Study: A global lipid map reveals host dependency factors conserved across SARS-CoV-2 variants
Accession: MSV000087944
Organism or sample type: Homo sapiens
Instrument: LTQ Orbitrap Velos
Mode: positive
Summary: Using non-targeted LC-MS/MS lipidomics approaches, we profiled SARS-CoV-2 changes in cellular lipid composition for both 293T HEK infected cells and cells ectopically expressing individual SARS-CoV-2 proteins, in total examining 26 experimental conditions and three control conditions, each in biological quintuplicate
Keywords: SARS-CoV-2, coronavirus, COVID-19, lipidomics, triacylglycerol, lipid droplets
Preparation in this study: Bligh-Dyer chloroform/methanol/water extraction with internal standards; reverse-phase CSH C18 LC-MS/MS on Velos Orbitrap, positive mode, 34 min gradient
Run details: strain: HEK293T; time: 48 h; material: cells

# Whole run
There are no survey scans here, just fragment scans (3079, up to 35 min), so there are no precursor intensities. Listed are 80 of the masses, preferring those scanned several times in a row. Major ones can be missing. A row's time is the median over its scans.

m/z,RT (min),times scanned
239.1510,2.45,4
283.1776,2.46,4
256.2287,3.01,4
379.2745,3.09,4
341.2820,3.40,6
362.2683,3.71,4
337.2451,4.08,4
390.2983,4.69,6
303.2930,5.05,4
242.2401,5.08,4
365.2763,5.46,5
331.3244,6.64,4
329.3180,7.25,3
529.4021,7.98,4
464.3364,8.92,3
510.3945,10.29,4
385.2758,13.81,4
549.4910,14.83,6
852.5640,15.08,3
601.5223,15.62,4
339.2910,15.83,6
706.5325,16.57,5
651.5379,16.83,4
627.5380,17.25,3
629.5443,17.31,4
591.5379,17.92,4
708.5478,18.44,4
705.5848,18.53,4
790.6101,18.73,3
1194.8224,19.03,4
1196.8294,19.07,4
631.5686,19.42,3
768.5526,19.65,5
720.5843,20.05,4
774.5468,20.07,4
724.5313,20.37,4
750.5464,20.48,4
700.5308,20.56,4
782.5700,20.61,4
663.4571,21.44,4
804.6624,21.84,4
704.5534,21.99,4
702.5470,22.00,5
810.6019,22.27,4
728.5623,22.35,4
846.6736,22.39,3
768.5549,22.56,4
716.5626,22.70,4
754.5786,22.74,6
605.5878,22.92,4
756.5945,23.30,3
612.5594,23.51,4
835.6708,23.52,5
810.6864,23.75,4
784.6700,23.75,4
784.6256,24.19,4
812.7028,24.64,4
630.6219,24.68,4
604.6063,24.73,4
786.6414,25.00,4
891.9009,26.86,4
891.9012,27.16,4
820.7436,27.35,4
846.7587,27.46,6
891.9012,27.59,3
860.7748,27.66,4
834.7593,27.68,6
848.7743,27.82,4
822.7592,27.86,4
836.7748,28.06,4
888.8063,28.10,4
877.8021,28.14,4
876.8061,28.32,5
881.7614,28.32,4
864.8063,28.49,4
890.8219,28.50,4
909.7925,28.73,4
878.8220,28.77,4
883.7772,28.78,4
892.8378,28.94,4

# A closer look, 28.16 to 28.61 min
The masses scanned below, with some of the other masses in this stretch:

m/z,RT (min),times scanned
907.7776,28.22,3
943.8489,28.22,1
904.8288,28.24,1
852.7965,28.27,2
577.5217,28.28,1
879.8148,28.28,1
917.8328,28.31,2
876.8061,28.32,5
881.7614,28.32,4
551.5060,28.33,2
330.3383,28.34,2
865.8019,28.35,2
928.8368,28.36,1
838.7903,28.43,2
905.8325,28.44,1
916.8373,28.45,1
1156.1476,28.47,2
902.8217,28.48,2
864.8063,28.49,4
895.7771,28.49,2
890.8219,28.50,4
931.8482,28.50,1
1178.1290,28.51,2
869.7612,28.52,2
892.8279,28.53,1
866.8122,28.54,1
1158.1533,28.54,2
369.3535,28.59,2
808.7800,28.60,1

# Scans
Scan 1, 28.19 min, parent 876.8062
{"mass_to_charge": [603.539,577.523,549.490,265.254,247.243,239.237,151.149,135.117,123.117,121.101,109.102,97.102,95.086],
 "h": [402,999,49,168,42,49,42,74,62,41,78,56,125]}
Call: [M+NH4]+ of TG 52:2, C55H102O6 (rule-based lipid annotation).
Annotated peaks: 95.086: C7H11+; 97.102: C7H13+; 109.102: C8H13+; 121.101: C9H13+; 123.117: C9H15+; 135.117: C10H15+; 151.149: C11H19+; 247.243: C18H31+; 265.254: C18H33O+; 549.490: C35H65O4+; 577.523: C37H69O4+; 603.539: C39H71O4+

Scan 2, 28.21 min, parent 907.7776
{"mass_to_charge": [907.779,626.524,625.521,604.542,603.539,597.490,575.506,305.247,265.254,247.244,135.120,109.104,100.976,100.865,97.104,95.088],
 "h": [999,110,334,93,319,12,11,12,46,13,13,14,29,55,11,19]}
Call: [M+Na]+ of C57H104O6. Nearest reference: TG 54:3; the fit is partial. Sum composition; the individual chains are not resolved. Compound class: triacylglycerol.
Annotated peaks: 247.244: C18H31+; 265.254: C18H33O+; 305.247: C18H34NaO2+; 603.539: C39H71O4+; 907.779: precursor

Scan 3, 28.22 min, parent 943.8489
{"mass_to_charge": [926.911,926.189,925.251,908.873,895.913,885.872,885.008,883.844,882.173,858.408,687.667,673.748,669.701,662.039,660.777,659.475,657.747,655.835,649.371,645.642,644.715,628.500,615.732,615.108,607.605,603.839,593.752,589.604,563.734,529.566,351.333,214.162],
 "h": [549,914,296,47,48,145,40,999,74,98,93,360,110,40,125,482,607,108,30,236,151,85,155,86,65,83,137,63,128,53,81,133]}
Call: Tentative composition C59H111N2O6+. Another ion of the same compound would help confirm this.

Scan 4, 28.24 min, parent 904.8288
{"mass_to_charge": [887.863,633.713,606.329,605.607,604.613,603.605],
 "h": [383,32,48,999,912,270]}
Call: Composition C57H108NO6+; not identified further. The selected precursor is its M+2 isotope peak.

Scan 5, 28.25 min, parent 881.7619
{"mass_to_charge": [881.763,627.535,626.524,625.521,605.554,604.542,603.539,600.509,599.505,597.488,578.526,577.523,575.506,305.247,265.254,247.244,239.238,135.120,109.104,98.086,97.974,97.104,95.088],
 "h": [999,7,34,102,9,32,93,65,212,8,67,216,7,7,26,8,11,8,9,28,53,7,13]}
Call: Elutes with scan 1, and together they fit one molecule, C55H102O6, as [M+NH4]+ there and [M+Na]+ here. That would make the ion C55H102NaO6+.
Annotated peaks: 239.238: C16H31O+; 265.254: C18H33O+; 577.523: C37H69O4+; 603.539: C39H71O4+; 625.521: C39H70NaO4+; 881.763: precursor

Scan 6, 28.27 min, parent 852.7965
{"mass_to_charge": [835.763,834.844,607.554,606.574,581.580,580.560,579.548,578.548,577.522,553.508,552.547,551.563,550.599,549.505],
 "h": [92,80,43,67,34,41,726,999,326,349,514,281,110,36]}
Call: Tentative composition C53H104NO6+. The selected precursor is its M+2 isotope peak.

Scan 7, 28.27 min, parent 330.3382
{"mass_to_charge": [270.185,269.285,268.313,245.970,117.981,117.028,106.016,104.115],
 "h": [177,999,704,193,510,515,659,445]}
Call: Ion C20H44NO2+, likely [M+NH4]+ of C20H40O2; structure open. Some main peaks are unassigned, so the spectrum may be mixed.

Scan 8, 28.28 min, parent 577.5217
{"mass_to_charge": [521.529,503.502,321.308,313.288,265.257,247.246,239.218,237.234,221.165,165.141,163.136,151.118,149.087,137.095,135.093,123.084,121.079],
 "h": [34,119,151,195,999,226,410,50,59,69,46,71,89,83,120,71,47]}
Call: Tentative composition C37H69O4+. This scan alone may not settle the call. Some main peaks are unassigned, so the spectrum may be mixed.

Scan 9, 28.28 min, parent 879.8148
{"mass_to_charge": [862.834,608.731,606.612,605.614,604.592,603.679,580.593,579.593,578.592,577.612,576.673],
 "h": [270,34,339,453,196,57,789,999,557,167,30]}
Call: Tentative composition C54H107N2O6+. Another ion of the same compound would help confirm this. (p = 0.76).
Annotated peaks: 578.592: C38H76NO2+

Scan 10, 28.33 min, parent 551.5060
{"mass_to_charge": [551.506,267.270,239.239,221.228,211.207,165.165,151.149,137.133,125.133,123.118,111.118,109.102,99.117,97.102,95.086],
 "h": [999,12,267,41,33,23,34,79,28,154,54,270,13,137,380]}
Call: Composition C35H67O4+; not identified further. (p = 1.00). Likely class: Glycerolipids.
Annotated peaks: 95.086: C7H11+; 97.102: C7H13+; 109.102: C8H13+; 111.118: C8H15+; 123.118: C9H15+; 125.133: C9H17+; 137.133: C10H17+; 151.149: C11H19+; 165.165: C12H21+; 211.207: C14H27O+; 221.228: C16H29+; 239.239: C16H31O+; 551.506: precursor

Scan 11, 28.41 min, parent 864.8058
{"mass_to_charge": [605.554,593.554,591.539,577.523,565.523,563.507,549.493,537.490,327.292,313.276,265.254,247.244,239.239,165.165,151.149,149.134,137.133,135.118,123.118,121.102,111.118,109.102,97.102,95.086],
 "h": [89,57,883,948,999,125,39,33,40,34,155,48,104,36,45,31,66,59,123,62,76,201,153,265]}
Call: [M+NH4]+ of TG 51:1, C54H102O6 (rule-based lipid annotation).
Annotated peaks: 95.086: C7H11+; 97.102: C7H13+; 109.102: C8H13+; 111.118: C8H15+; 121.102: C9H13+; 123.118: C9H15+; 135.118: C10H15+; 137.133: C10H17+; 151.149: C11H19+; 239.239: C16H31O+; 247.244: C18H31+; 265.254: C18H33O+; 563.507: C36H67O4+; 565.523: C36H69O4+; 577.523: C37H69O4+; 591.539: C38H71O4+; 593.554: C38H73O4+; 605.554: C39H73O4+

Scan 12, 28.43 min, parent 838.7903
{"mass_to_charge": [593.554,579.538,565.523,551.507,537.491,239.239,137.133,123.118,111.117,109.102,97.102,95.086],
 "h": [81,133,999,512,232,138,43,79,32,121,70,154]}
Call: triacylglycerol; TG 49:0; C52H100O6; [M+NH4]+. Sum composition; the individual chains are not resolved.
Annotated peaks: 95.086: C7H11+; 97.102: C7H13+; 109.102: C8H13+; 123.118: C9H15+; 137.133: C10H17+; 239.239: C16H31O+; 537.491: C34H65O4+; 551.507: C35H67O4+; 565.523: C36H69O4+; 579.538: C37H71O4+; 593.554: C38H73O4+

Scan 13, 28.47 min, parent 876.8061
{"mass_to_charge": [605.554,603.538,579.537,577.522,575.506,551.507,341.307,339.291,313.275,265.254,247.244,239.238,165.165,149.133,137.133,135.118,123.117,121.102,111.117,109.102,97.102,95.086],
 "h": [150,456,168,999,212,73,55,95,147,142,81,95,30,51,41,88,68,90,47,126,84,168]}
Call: triacylglycerol; TG 52:2; C55H102O6; [M+NH4]+.
Annotated peaks: 95.086: C7H11+; 97.102: C7H13+; 109.102: C8H13+; 111.117: C8H15+; 121.102: C9H13+; 123.117: C9H15+; 135.118: C10H15+; 137.133: C10H17+; 149.133: C11H17+; 239.238: C16H31O+; 247.244: C18H31+; 265.254: C18H33O+; 313.275: C19H37O3+; 339.291: C21H39O3+; 341.307: C21H41O3+; 551.507: C35H67O4+; 575.506: C37H67O4+; 577.522: C37H69O4+; 579.537: C37H71O4+; 603.538: C39H71O4+; 605.554: C39H73O4+

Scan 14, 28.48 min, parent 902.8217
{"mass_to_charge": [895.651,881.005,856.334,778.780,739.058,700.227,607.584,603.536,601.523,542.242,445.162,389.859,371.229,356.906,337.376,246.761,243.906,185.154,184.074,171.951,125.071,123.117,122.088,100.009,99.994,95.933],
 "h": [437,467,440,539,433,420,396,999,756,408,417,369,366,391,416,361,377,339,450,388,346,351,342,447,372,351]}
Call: triacylglycerol; TG 54:3; C57H104O6; [M+NH4]+. Only the total of carbons and double bonds is known.
Annotated peaks: 123.117: C9H15+; 185.154: C11H21O2+; 601.523: C39H69O4+

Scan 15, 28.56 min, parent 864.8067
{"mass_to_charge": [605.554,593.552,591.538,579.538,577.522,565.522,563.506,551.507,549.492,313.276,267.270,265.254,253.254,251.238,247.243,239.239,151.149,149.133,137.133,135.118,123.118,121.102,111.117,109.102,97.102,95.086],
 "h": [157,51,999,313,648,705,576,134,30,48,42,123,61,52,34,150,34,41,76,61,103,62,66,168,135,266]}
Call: [M+NH4]+ of TG 51:1, C54H102O6 (rule-based lipid annotation).
Annotated peaks: 95.086: C7H11+; 97.102: C7H13+; 109.102: C8H13+; 111.117: C8H15+; 121.102: C9H13+; 123.118: C9H15+; 135.118: C10H15+; 137.133: C10H17+; 149.133: C11H17+; 239.239: C16H31O+; 251.238: C17H31O+; 253.254: C17H33O+; 265.254: C18H33O+; 267.270: C18H35O+; 313.276: C19H37O3+; 551.507: C35H67O4+; 563.506: C36H67O4+; 565.522: C36H69O4+; 577.522: C37H69O4+; 579.538: C37H71O4+; 591.538: C38H71O4+; 593.552: C38H73O4+; 605.554: C39H73O4+

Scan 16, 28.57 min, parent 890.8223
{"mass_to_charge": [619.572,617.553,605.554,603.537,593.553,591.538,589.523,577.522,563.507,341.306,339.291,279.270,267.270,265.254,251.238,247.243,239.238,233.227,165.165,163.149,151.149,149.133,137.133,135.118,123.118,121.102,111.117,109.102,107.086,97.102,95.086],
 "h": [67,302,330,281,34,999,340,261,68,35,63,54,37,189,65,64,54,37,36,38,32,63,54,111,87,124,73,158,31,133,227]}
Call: Lipid: TG 53:2 (C56H104O6, [M+NH4]+).
Annotated peaks: 95.086: C7H11+; 97.102: C7H13+; 109.102: C8H13+; 111.117: C8H15+; 121.102: C9H13+; 123.118: C9H15+; 135.118: C10H15+; 137.133: C10H17+; 149.133: C11H17+; 239.238: C16H31O+; 247.243: C18H31+; 251.238: C17H31O+; 265.254: C18H33O+; 279.270: C19H35O+; 339.291: C21H39O3+; 563.507: C36H67O4+; 577.522: C37H69O4+; 589.523: C38H69O4+; 591.538: C38H71O4+; 603.537: C39H71O4+; 605.554: C39H73O4+; 617.553: C40H73O4+

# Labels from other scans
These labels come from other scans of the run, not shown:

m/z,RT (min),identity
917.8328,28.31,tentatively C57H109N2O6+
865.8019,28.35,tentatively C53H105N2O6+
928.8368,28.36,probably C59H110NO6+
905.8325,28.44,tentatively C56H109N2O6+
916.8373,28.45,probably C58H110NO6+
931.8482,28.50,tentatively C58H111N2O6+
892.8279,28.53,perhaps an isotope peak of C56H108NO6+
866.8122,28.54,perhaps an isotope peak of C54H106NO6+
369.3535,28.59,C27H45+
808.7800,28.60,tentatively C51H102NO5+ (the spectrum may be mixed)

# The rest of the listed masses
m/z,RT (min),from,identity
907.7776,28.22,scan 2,"tentatively TG 54:3 or an isomer, C57H104O6 [M+Na]+"
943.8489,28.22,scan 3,tentatively C59H111N2O6+
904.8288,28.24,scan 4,perhaps an isotope peak of C57H108NO6+
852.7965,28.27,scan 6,perhaps an isotope peak of C53H104NO6+
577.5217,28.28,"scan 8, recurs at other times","tentatively C37H69O4+ (the spectrum may be mixed) (perhaps background, or a peak's tail)"
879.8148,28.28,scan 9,tentatively C54H107N2O6+
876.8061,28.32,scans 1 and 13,"TG 52:2, C55H102O6 [M+NH4]+"
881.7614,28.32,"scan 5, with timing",probably [M+Na]+ of the molecule that gives 876.8061 (TG 52:2)
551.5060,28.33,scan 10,C35H67O4+
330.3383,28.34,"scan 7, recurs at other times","probably C20H40O2 [M+NH4]+ (the spectrum may be mixed) (perhaps background, or a peak's tail)"
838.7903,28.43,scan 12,"TG 49:0, C52H100O6 [M+NH4]+"
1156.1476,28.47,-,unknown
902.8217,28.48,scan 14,"TG 54:3, C57H104O6 [M+NH4]+"
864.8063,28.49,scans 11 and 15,"TG 51:1, C54H102O6 [M+NH4]+"
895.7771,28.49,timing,probably [M+Na]+ of the molecule that gives 890.8219 (TG 53:2)
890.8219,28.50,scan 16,"TG 53:2, C56H104O6 [M+NH4]+"
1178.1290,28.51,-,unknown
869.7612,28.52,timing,probably [M+Na]+ of the molecule that gives 864.8063 (TG 51:1)
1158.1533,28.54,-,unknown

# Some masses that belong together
- At 28.32 min, 2 masses probably come from one molecule, TG 52:2 (C55H102O6): 876.8061 [M+NH4]+ and 881.7614 [M+Na]+.
- At 28.49 min, 2 masses probably come from one molecule, TG 51:1 (C54H102O6): 864.8063 [M+NH4]+ and 869.7612 [M+Na]+.
- At 28.50 min, 2 masses probably come from one molecule, TG 53:2 (C56H104O6): 890.8219 [M+NH4]+ and 895.7771 [M+Na]+.